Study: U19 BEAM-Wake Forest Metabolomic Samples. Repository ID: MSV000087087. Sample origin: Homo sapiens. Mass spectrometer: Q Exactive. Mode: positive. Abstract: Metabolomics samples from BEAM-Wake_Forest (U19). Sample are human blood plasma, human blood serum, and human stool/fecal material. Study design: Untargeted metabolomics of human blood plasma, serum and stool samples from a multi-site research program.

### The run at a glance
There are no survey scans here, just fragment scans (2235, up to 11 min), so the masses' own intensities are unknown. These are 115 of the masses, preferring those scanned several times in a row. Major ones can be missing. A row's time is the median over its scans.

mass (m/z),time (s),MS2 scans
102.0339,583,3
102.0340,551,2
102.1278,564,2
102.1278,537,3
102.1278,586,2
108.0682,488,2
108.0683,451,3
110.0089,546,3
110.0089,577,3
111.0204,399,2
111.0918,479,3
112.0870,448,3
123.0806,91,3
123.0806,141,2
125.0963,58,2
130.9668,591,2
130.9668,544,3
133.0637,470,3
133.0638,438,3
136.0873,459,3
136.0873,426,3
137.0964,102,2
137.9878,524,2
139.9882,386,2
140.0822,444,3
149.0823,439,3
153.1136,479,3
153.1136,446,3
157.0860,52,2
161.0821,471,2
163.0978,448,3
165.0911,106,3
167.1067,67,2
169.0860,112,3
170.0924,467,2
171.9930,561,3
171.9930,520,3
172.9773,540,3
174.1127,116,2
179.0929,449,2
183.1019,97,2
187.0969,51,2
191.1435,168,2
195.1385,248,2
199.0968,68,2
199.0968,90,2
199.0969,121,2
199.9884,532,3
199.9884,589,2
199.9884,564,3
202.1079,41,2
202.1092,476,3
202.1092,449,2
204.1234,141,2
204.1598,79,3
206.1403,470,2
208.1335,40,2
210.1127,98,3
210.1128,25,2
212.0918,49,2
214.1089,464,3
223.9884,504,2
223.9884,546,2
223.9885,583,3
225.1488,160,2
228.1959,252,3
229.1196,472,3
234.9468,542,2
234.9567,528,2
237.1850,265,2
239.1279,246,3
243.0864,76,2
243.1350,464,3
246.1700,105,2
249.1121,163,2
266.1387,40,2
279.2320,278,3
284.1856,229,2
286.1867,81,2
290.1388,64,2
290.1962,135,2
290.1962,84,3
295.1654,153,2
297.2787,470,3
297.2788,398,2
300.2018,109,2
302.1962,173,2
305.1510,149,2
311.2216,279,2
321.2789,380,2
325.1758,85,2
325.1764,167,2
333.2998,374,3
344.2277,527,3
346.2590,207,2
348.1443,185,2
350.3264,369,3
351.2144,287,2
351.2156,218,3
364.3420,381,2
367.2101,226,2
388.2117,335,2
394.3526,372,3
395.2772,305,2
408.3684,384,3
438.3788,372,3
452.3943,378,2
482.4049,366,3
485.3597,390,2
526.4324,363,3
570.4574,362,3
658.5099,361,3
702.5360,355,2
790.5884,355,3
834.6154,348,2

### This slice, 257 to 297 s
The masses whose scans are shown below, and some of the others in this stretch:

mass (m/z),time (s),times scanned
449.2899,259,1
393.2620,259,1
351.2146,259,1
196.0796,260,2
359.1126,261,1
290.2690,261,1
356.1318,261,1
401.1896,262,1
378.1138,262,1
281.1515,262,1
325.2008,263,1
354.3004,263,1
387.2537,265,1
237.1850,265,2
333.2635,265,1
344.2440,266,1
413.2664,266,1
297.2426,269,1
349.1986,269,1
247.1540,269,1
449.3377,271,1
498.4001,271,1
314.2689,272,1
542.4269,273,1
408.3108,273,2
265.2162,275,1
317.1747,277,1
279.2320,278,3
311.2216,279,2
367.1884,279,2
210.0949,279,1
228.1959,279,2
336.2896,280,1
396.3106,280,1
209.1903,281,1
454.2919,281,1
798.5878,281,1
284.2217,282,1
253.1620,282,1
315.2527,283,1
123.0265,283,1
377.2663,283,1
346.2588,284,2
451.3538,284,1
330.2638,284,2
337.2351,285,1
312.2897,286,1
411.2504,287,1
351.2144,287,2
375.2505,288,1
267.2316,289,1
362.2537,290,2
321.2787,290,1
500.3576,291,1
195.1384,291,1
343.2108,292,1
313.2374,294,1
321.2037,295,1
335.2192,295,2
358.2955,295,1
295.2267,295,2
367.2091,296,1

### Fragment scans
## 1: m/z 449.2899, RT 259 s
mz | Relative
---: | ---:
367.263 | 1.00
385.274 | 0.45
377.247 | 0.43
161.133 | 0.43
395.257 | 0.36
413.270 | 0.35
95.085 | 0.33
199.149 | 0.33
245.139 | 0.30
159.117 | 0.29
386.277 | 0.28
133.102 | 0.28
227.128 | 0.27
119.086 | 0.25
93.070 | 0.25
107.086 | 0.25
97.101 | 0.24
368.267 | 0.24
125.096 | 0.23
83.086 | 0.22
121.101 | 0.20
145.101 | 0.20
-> The ion is C26H41O6+. Confidence 1.00. Likely class: Steroids and steroid derivatives.
Peak formulas, by exact mass: 83.086 C6H11+ | 93.070 C7H9+ | 95.085 C7H11+ | 97.101 C7H13+ | 107.086 C8H11+ | 119.086 C9H11+ | 121.101 C9H13+ | 125.096 C8H13O+ | 133.102 C10H13+ | 145.101 C11H13+ | 159.117 C12H15+ | 161.133 C12H17+ | 199.149 C15H19+ | 227.128 C12H19O4+ | 245.139 C12H21O5+ | 367.263 C25H35O2+ | 385.274 C25H37O3+ (CH2O2 + H2O lost) | 413.270 C26H37O4+ (2 H2O lost)

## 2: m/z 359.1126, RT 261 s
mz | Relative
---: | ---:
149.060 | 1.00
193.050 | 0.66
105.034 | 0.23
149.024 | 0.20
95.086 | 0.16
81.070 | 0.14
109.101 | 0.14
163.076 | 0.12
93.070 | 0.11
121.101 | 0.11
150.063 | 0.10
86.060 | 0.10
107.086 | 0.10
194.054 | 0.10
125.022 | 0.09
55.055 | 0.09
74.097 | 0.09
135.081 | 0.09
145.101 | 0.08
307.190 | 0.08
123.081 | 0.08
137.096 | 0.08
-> C19H19O7+; most likely C19H18O7 as [M+H]+. No structure assigned. Confidence 0.95. Likely class: Benzene and substituted derivatives.
Peak formulas, by exact mass: 55.055 C4H7+ | 81.070 C6H9+ | 93.070 C7H9+ | 95.086 C7H11+ | 105.034 C7H5O+ | 107.086 C8H11+ | 109.101 C8H13+ | 121.101 C9H13+ | 123.081 C8H11O+ | 135.081 C9H11O+ | 137.096 C9H13O+ | 145.101 C11H13+ | 149.024 C8H5O3+ | 149.060 C9H9O2+ | 163.076 C10H11O2+ | 193.050 C10H9O4+

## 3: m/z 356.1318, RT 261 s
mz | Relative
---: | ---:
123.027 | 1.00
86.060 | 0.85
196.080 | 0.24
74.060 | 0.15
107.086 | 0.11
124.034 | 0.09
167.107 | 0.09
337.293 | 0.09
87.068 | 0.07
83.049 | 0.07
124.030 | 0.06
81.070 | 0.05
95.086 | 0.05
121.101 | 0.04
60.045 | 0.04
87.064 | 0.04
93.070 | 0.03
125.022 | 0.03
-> Ion formula probably C20H22NO3S+. Confidence 0.58.
Peak formulas, by exact mass: 74.060 C3H8NO+ | 81.070 C6H9+ | 83.049 C5H7O+ | 86.060 C4H8NO+ | 95.086 C7H11+ | 107.086 C8H11+ | 123.027 C7H7S+ | 167.107 C10H15O2+ | 196.080 C10H14NOS+
Possible structures for C20H21NO3S [M+H]+ (probability): CC(=O)N(C)CCC(Oc1cc(O)cc2ccccc12)c1cccs1 (in silico) 8% | CC(=O)N(C)CCC(Oc1ccc(O)c2ccccc12)c1cccs1 (in silico) 4% | not listed 88%

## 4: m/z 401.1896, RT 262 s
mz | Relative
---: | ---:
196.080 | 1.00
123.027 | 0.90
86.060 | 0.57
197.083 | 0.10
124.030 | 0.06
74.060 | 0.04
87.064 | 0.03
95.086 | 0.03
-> Ranked ion formulas (unconfirmed): C22H29N2O3S+ 0.80. Top candidate: [M+H]+ of C22H28N2O3S. Assuming C22H29N2O3S+: fragment formulas: 196.080 C10H14NOS+, 123.027 C7H7S+, 86.060 C4H8NO+. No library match.

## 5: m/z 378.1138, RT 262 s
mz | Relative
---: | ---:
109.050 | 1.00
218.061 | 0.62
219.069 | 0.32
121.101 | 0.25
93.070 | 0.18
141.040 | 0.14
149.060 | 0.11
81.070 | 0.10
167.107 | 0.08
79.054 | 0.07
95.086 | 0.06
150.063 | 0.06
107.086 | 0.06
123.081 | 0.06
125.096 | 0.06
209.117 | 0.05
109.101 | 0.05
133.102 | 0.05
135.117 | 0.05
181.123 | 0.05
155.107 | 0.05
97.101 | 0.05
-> Fragments with one fitting formula: 125.096 C8H13O+, 123.081 C8H11O+, 121.101 C9H13+, 109.050 C3H9O4+, 107.086 C8H11+, 95.086 C7H11+, 93.070 C7H9+, 81.070 C6H9+, 79.054 C6H7+. Ranked ion formulas (unconfirmed): C22H17FNO4+ 0.32. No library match.

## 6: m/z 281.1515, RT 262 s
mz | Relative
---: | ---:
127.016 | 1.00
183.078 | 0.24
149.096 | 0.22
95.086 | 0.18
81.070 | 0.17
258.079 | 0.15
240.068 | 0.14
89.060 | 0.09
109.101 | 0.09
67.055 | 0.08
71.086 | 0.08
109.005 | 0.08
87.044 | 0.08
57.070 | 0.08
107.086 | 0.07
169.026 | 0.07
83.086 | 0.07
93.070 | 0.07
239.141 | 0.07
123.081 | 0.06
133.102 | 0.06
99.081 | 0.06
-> Fragments with one fitting formula: 149.096 C10H13O+, 133.102 C10H13+, 123.081 C8H11O+, 109.101 C8H13+, 107.086 C8H11+, 99.081 C6H11O+, 95.086 C7H11+, 93.070 C7H9+, 89.060 C4H9O2+, 87.044 C4H7O2+, 83.086 C6H11+, 81.070 C6H9+, 71.086 C5H11+, 67.055 C5H7+, 57.070 C4H9+. Ranked ion formulas (unconfirmed): C12H26O5P+ 0.34. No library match.

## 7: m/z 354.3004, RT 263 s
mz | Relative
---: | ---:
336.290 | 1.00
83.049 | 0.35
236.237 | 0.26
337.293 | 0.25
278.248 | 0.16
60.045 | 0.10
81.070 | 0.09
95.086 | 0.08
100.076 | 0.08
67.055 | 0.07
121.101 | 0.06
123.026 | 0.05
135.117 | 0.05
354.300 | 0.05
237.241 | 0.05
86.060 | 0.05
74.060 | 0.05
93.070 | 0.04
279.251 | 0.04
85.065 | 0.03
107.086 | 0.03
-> C21H40NO3+; most likely C21H39NO3 as [M+H]+. No structure assigned. Confidence 0.95.
Peak formulas, by exact mass: 60.045 C2H6NO+ | 67.055 C5H7+ | 74.060 C3H8NO+ | 81.070 C6H9+ | 83.049 C5H7O+ | 86.060 C4H8NO+ | 95.086 C7H11+ | 100.076 C5H10NO+ | 121.101 C9H13+ | 135.117 C10H15+ | 236.237 C16H30N+ | 278.248 C18H32NO+ (C3H8O2 lost) | 336.290 C21H38NO2+ (H2O lost) | 354.300 precursor

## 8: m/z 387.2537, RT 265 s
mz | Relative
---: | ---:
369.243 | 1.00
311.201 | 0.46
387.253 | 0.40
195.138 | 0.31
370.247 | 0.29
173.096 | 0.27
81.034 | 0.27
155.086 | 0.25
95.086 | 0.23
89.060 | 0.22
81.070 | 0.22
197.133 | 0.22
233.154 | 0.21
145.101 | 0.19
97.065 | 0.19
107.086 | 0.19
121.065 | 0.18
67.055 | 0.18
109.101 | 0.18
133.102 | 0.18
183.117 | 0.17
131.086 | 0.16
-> The ion is C24H35O4+. Confidence 1.00. Likely class: Steroids and steroid derivatives.
Peak formulas, by exact mass: 67.055 C5H7+ | 81.034 C5H5O+ | 81.070 C6H9+ | 95.086 C7H11+ | 97.065 C6H9O+ | 107.086 C8H11+ | 109.101 C8H13+ | 121.065 C8H9O+ | 131.086 C10H11+ | 133.102 C10H13+ | 145.101 C11H13+ | 155.086 C12H11+ | 173.096 C12H13O+ | 183.117 C14H15+ | 195.138 C12H19O2+ | 197.133 C15H17+ | 233.154 C15H21O2+ | 311.201 C21H27O2+ (C3H8O2 lost) | 369.243 C24H33O3+ (H2O lost) | 387.253 precursor
Possible structures (probability): 12alpha-hydroxy-3-oxochola-4,6-dien-24-oate, CC(CCC(=O)O)C1CCC2C3C=CC4=CC(=O)CCC4(C)C3CC(O)C12C as [M+H]+ 30% | 7alpha,12alpha-dihydroxy-3-oxochol-4-en-24-oate, CC(CCC(=O)O)C1CCC2C3C(O)CC4=CC(=O)CCC4(C)C3CC(O)C12C as [M+H-H2O]+ 5% | not listed 65%

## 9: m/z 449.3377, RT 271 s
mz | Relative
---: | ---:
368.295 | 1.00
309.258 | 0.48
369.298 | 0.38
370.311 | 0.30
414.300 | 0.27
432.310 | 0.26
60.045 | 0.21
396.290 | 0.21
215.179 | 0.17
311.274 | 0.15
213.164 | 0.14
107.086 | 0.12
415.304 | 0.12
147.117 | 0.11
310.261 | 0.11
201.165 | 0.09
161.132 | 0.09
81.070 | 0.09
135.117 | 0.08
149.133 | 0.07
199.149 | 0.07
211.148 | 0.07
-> C26H45N2O4+; most likely C26H41NO4 as [M+NH4]+. No structure assigned. Confidence 0.81.
Peak formulas, by exact mass: 60.045 C2H6NO+ | 81.070 C6H9+ | 107.086 C8H11+ | 135.117 C10H15+ | 147.117 C11H15+ | 149.133 C11H17+ | 161.132 C12H17+ | 199.149 C15H19+ | 201.165 C15H21+ | 211.148 C16H19+ | 213.164 C16H21+ | 215.179 C16H23+ | 309.258 C23H33+ | 311.274 C23H35+ | 368.295 C25H38NO+ | 370.311 C25H40NO+ (CH5NO3 lost) | 396.290 C26H38NO2+ (2 H2O + NH3 lost) | 414.300 C26H40NO3+ (H2O + NH3 lost)

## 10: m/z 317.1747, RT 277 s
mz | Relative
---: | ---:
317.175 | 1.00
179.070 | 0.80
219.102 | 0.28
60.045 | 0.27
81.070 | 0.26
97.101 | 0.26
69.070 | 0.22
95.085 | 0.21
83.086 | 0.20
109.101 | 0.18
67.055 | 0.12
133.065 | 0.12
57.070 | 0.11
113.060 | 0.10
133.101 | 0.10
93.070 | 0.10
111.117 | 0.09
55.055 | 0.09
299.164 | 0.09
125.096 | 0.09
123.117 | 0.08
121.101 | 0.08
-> The ion is C19H25O4+. Confidence 0.99.
Peak formulas, by exact mass: 55.055 C4H7+ | 57.070 C4H9+ | 67.055 C5H7+ | 69.070 C5H9+ | 81.070 C6H9+ | 83.086 C6H11+ | 93.070 C7H9+ | 95.085 C7H11+ | 97.101 C7H13+ | 109.101 C8H13+ | 111.117 C8H15+ | 113.060 C6H9O2+ | 121.101 C9H13+ | 123.117 C9H15+ | 125.096 C8H13O+ | 133.065 C9H9O+ | 133.101 C10H13+ | 179.070 C10H11O3+ | 219.102 C13H15O3+ (C6H10O lost) | 299.164 C19H23O3+ (H2O lost) | 317.175 precursor

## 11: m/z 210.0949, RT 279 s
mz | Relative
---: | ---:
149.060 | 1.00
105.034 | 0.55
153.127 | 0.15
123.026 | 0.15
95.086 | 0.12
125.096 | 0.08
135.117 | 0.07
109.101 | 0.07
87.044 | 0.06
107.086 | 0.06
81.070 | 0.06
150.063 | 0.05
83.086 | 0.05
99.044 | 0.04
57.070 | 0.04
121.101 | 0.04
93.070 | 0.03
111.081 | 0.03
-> Fragments with one fitting formula: 135.117 C10H15+, 125.096 C8H13O+, 109.101 C8H13+, 107.086 C8H11+, 95.086 C7H11+, 81.070 C6H9+. Formula: undetermined. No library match.

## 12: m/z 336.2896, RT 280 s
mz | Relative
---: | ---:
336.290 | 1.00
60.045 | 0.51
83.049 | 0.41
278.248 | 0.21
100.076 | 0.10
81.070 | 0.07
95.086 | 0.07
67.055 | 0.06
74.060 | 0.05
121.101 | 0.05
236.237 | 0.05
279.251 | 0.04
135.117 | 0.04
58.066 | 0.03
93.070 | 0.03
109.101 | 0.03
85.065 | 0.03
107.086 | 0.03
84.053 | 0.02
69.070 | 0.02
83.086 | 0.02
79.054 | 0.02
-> The ion is C21H38NO2+. Confidence 0.99.
Peak formulas, by exact mass: 58.066 C3H8N+ | 60.045 C2H6NO+ | 67.055 C5H7+ | 74.060 C3H8NO+ | 81.070 C6H9+ | 83.049 C5H7O+ | 85.065 C5H9O+ | 93.070 C7H9+ | 95.086 C7H11+ | 100.076 C5H10NO+ | 107.086 C8H11+ | 109.101 C8H13+ | 121.101 C9H13+ | 135.117 C10H15+ | 236.237 C16H30N+ | 278.248 C18H32NO+ (C3H6O lost) | 336.290 precursor

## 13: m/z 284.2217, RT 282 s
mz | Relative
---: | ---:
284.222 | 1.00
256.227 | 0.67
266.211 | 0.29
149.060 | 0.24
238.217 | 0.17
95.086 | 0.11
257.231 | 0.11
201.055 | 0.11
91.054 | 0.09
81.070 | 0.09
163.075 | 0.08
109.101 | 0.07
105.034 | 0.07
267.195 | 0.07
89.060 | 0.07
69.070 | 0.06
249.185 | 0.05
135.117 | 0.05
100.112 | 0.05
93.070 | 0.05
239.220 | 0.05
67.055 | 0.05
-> The ion is C16H30NO3+. Confidence 0.96.
Peak formulas, by exact mass: 67.055 C5H7+ | 69.070 C5H9+ | 81.070 C6H9+ | 91.054 C7H7+ | 93.070 C7H9+ | 95.086 C7H11+ | 100.112 C6H14N+ | 105.034 C7H5O+ | 109.101 C8H13+ | 135.117 C10H15+ | 149.060 C9H9O2+ | 238.217 C15H28NO+ (CH2O2 lost) | 249.185 C16H25O2+ (H2O + NH3 lost) | 256.227 C15H30NO2+ (CO lost) | 266.211 C16H28NO2+ (H2O lost) | 267.195 C16H27O3+ (NH3 lost) | 284.222 precursor

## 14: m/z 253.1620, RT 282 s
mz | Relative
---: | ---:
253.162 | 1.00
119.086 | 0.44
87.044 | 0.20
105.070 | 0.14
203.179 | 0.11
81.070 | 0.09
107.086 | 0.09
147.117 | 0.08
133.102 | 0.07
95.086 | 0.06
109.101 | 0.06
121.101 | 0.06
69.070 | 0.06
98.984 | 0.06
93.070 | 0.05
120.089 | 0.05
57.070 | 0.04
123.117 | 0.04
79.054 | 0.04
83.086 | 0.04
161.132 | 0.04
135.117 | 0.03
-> Ion formula probably C15H25OS+. Confidence 0.58.
Peak formulas, by exact mass: 57.070 C4H9+ | 69.070 C5H9+ | 79.054 C6H7+ | 81.070 C6H9+ | 83.086 C6H11+ | 93.070 C7H9+ | 95.086 C7H11+ | 105.070 C8H9+ | 107.086 C8H11+ | 109.101 C8H13+ | 119.086 C9H11+ | 121.101 C9H13+ | 123.117 C9H15+ | 133.102 C10H13+ | 135.117 C10H15+ | 147.117 C11H15+ | 161.132 C12H17+ (C3H8OS lost) | 203.179 C15H23+ (H2OS lost) | 253.162 precursor

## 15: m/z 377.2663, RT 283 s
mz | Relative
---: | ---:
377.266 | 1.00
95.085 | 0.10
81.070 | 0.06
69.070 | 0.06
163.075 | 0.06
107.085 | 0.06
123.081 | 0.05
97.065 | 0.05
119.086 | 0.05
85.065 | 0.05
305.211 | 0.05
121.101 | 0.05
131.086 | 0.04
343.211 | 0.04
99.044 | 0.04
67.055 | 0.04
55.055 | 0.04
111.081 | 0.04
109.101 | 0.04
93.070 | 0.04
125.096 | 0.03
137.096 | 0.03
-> Fragments with one fitting formula: 137.096 C9H13O+, 131.086 C10H11+, 125.096 C8H13O+, 123.081 C8H11O+, 121.101 C9H13+, 119.086 C9H11+, 111.081 C7H11O+, 109.101 C8H13+, 107.085 C8H11+, 99.044 C5H7O2+, 97.065 C6H9O+, 95.085 C7H11+, 93.070 C7H9+, 85.065 C5H9O+, 81.070 C6H9+, 69.070 C5H9+, 67.055 C5H7+, 55.055 C4H7+. Ranked ion formulas (unconfirmed): C21H38NaO4+ 0.11. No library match.

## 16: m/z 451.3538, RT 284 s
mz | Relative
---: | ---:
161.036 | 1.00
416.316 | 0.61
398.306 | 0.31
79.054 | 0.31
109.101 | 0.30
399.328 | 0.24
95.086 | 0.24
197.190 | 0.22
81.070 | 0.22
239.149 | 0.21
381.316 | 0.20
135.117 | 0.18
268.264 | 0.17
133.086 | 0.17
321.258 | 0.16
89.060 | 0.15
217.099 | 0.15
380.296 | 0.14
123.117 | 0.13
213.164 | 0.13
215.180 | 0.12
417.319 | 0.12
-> Ion formula probably C26H47N2O4+. Another ion of the same compound would help confirm this. Confidence 0.72.
Peak formulas, by exact mass: 79.054 C6H7+ | 81.070 C6H9+ | 95.086 C7H11+ | 109.101 C8H13+ | 123.117 C9H15+ | 135.117 C10H15+ | 197.190 C13H25O+ | 213.164 C16H21+ | 215.180 C16H23+ | 268.264 C17H34NO+ | 321.258 C24H33+ | 380.296 C26H38NO+ | 398.306 C26H40NO2+ (2 H2O + NH3 lost) | 416.316 C26H42NO3+ (H2O + NH3 lost)

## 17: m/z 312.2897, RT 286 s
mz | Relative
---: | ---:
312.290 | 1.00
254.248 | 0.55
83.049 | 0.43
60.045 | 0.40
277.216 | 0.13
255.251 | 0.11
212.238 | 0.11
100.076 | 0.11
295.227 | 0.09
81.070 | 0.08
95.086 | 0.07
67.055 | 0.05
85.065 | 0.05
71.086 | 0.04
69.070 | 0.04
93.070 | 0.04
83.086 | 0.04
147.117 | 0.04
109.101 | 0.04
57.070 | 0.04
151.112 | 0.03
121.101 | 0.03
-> Ion formula probably C19H38NO2+. Confidence 0.77.
Peak formulas, by exact mass: 57.070 C4H9+ | 60.045 C2H6NO+ | 67.055 C5H7+ | 69.070 C5H9+ | 71.086 C5H11+ | 81.070 C6H9+ | 83.049 C5H7O+ | 83.086 C6H11+ | 85.065 C5H9O+ | 93.070 C7H9+ | 95.086 C7H11+ | 100.076 C5H10NO+ | 109.101 C8H13+ | 121.101 C9H13+ | 147.117 C11H15+ | 151.112 C10H15O+ | 212.238 C14H30N+ | 254.248 C16H32NO+ (C3H6O lost) | 312.290 precursor

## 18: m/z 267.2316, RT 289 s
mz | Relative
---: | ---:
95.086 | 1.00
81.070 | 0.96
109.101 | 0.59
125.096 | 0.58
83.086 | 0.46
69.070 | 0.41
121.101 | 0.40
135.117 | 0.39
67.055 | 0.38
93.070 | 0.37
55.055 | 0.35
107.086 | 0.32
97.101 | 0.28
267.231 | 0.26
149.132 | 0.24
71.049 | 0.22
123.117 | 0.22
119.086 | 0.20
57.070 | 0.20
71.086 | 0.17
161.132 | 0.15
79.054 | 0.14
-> The ion is C17H31O2+. Confidence 1.00.
Peak formulas, by exact mass: 55.055 C4H7+ | 57.070 C4H9+ | 67.055 C5H7+ | 69.070 C5H9+ | 71.049 C4H7O+ | 71.086 C5H11+ | 79.054 C6H7+ | 81.070 C6H9+ | 83.086 C6H11+ | 93.070 C7H9+ | 95.086 C7H11+ | 97.101 C7H13+ | 107.086 C8H11+ | 109.101 C8H13+ | 119.086 C9H11+ | 121.101 C9H13+ | 123.117 C9H15+ | 125.096 C8H13O+ | 135.117 C10H15+ | 149.132 C11H17+ | 267.231 precursor

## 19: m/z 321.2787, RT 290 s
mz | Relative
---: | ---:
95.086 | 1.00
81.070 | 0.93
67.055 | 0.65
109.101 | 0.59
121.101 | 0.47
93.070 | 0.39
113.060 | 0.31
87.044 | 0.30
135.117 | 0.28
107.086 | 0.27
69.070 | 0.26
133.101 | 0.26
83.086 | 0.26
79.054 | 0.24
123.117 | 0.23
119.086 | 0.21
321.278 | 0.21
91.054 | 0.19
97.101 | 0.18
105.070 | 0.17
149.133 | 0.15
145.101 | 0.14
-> The ion is C21H37O2+. Confidence 1.00.
Peak formulas, by exact mass: 67.055 C5H7+ | 69.070 C5H9+ | 79.054 C6H7+ | 81.070 C6H9+ | 83.086 C6H11+ | 87.044 C4H7O2+ | 91.054 C7H7+ | 93.070 C7H9+ | 95.086 C7H11+ | 97.101 C7H13+ | 105.070 C8H9+ | 107.086 C8H11+ | 109.101 C8H13+ | 113.060 C6H9O2+ | 119.086 C9H11+ | 121.101 C9H13+ | 123.117 C9H15+ | 133.101 C10H13+ | 135.117 C10H15+ | 145.101 C11H13+ | 149.133 C11H17+ | 321.278 precursor

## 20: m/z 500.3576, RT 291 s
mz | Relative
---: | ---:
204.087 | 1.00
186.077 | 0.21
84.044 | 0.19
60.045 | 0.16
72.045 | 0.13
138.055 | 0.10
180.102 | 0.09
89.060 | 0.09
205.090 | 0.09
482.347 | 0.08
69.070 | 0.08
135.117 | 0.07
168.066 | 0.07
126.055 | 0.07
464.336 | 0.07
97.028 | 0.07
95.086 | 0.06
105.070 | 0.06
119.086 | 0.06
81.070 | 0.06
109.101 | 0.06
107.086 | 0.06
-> C27H50NO7+; most likely C27H49NO7 as [M+H]+. No structure assigned. Confidence 0.85.
Peak formulas, by exact mass: 60.045 C2H6NO+ | 69.070 C5H9+ | 72.045 C3H6NO+ | 81.070 C6H9+ | 84.044 C4H6NO+ | 95.086 C7H11+ | 97.028 C5H5O2+ | 105.070 C8H9+ | 107.086 C8H11+ | 109.101 C8H13+ | 119.086 C9H11+ | 126.055 C6H8NO2+ | 135.117 C10H15+ | 138.055 C7H8NO2+ | 168.066 C8H10NO3+ | 180.102 C10H14NO2+ | 186.077 C8H12NO4+ | 204.087 C8H14NO5+ | 464.336 C27H46NO5+ (2 H2O lost) | 482.347 C27H48NO6+ (H2O lost)

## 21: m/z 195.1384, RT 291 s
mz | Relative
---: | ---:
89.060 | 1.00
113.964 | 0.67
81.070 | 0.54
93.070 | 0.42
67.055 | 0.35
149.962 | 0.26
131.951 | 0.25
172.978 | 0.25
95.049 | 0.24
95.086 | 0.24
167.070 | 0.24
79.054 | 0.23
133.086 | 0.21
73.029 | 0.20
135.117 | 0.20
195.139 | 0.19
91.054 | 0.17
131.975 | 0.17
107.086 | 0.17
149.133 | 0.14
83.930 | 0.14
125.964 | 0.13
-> The ion is C12H19O2+. Confidence 1.00.
Peak formulas, by exact mass: 67.055 C5H7+ | 73.029 C3H5O2+ | 79.054 C6H7+ | 81.070 C6H9+ | 91.054 C7H7+ | 93.070 C7H9+ | 95.049 C6H7O+ | 95.086 C7H11+ | 107.086 C8H11+ (C4H8O2 lost) | 135.117 C10H15+ (C2H4O2 lost) | 149.133 C11H17+ (CH2O2 lost) | 195.139 precursor

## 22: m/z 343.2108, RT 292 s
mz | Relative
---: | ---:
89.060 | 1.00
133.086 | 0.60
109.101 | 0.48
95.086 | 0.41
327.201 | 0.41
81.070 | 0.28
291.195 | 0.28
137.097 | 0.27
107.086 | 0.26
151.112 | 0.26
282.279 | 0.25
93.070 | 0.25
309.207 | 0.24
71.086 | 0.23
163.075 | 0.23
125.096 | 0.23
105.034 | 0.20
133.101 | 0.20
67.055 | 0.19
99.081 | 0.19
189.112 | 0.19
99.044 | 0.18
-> C18H31O6+; most likely C18H30O6 as [M+H]+. No structure assigned. Confidence 0.91.
Peak formulas, by exact mass: 67.055 C5H7+ | 71.086 C5H11+ | 81.070 C6H9+ | 89.060 C4H9O2+ | 93.070 C7H9+ | 95.086 C7H11+ | 99.044 C5H7O2+ | 99.081 C6H11O+ | 105.034 C7H5O+ | 107.086 C8H11+ | 109.101 C8H13+ | 125.096 C8H13O+ | 133.086 C6H13O3+ | 133.101 C10H13+ | 137.097 C9H13O+ | 151.112 C10H15O+ | 163.075 C10H11O2+ | 189.112 C9H17O4+

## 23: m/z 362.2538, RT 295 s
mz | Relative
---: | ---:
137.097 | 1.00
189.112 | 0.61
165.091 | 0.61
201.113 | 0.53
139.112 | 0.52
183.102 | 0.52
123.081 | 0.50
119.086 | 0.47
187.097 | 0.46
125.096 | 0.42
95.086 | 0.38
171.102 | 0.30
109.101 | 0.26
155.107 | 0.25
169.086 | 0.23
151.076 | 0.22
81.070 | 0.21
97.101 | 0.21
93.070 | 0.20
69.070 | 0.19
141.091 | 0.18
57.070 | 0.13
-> The ion is C18H36NO6+. Confidence 1.00. Likely class: Fatty Acyls.
Peak formulas, by exact mass: 57.070 C4H9+ | 69.070 C5H9+ | 81.070 C6H9+ | 93.070 C7H9+ | 95.086 C7H11+ | 97.101 C7H13+ | 109.101 C8H13+ | 119.086 C9H11+ | 123.081 C8H11O+ | 125.096 C8H13O+ | 137.097 C9H13O+ | 139.112 C9H15O+ | 141.091 C8H13O2+ | 151.076 C9H11O2+ | 155.107 C9H15O2+ | 165.091 C10H13O2+ | 169.086 C9H13O3+ | 171.102 C9H15O3+ | 183.102 C10H15O3+ | 187.097 C9H15O4+ | 189.112 C9H17O4+ | 201.113 C10H17O4+

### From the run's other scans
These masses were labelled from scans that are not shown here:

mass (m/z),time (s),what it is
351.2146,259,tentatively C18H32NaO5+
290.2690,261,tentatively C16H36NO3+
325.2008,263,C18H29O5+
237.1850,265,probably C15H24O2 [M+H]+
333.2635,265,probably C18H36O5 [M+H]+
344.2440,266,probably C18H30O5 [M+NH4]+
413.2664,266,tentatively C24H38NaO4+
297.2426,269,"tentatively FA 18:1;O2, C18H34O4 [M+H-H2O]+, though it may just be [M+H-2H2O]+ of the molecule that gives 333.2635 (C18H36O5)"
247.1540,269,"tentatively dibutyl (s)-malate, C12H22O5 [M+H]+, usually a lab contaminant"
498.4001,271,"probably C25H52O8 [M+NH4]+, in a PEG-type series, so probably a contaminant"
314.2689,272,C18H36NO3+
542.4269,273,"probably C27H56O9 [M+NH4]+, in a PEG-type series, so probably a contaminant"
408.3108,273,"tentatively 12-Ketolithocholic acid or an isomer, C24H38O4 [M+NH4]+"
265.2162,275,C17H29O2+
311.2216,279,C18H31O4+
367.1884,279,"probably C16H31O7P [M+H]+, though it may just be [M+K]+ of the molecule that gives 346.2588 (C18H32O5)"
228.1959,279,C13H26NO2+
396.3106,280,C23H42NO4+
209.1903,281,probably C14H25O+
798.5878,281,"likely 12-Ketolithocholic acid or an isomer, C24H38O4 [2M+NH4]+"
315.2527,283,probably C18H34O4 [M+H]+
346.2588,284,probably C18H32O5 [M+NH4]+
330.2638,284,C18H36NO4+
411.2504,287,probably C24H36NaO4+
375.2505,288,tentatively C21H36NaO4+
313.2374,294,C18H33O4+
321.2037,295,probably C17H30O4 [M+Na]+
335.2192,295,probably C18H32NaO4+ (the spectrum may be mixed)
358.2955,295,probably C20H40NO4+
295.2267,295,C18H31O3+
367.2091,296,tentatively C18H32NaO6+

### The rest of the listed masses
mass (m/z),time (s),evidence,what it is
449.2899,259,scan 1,C26H41O6+
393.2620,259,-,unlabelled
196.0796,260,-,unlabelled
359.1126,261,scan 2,probably C19H18O7 [M+H]+
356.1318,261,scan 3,tentatively C20H22NO3S+
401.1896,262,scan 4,unlabelled
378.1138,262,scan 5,unlabelled
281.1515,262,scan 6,unlabelled
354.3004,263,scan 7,probably C21H39NO3 [M+H]+
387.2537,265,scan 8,C24H35O4+
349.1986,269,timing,probably [M+Na]+ of the molecule that gives 344.2440 (C18H30O5)
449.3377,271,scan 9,probably C26H41NO4 [M+NH4]+
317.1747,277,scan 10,C19H25O4+
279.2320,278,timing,probably [M+H-2H2O]+ of the molecule that gives 315.2527 (C18H34O4)
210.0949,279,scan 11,unlabelled
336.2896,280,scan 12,C21H38NO2+
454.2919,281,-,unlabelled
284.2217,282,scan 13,C16H30NO3+
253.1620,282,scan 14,tentatively C15H25OS+
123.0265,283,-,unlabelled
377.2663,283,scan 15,unlabelled
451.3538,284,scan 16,tentatively C26H47N2O4+
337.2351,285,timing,probably [M+Na]+ of the molecule that gives 315.2527 (C18H34O4)
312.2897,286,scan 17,tentatively C19H38NO2+
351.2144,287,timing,probably [M+Na]+ of the molecule that gives 346.2588 (C18H32O5)
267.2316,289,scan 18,C17H31O2+
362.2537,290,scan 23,C18H36NO6+
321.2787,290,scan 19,C21H37O2+
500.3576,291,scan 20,probably C27H49NO7 [M+H]+
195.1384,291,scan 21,C12H19O2+
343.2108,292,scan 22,probably C18H30O6 [M+H]+

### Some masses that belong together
- At 266 s, 2 masses probably come from one molecule, C18H30O5: 344.2440 [M+NH4]+ and 349.1986 [M+Na]+.
- At 283 s, 3 masses probably come from one molecule, C18H34O4: 315.2527 [M+H]+, 337.2351 [M+Na]+ and 279.2320 [M+H-2H2O]+.
- At 284 s, 2 masses probably come from one molecule, C18H32O5: 346.2588 [M+NH4]+ and 351.2144 [M+Na]+.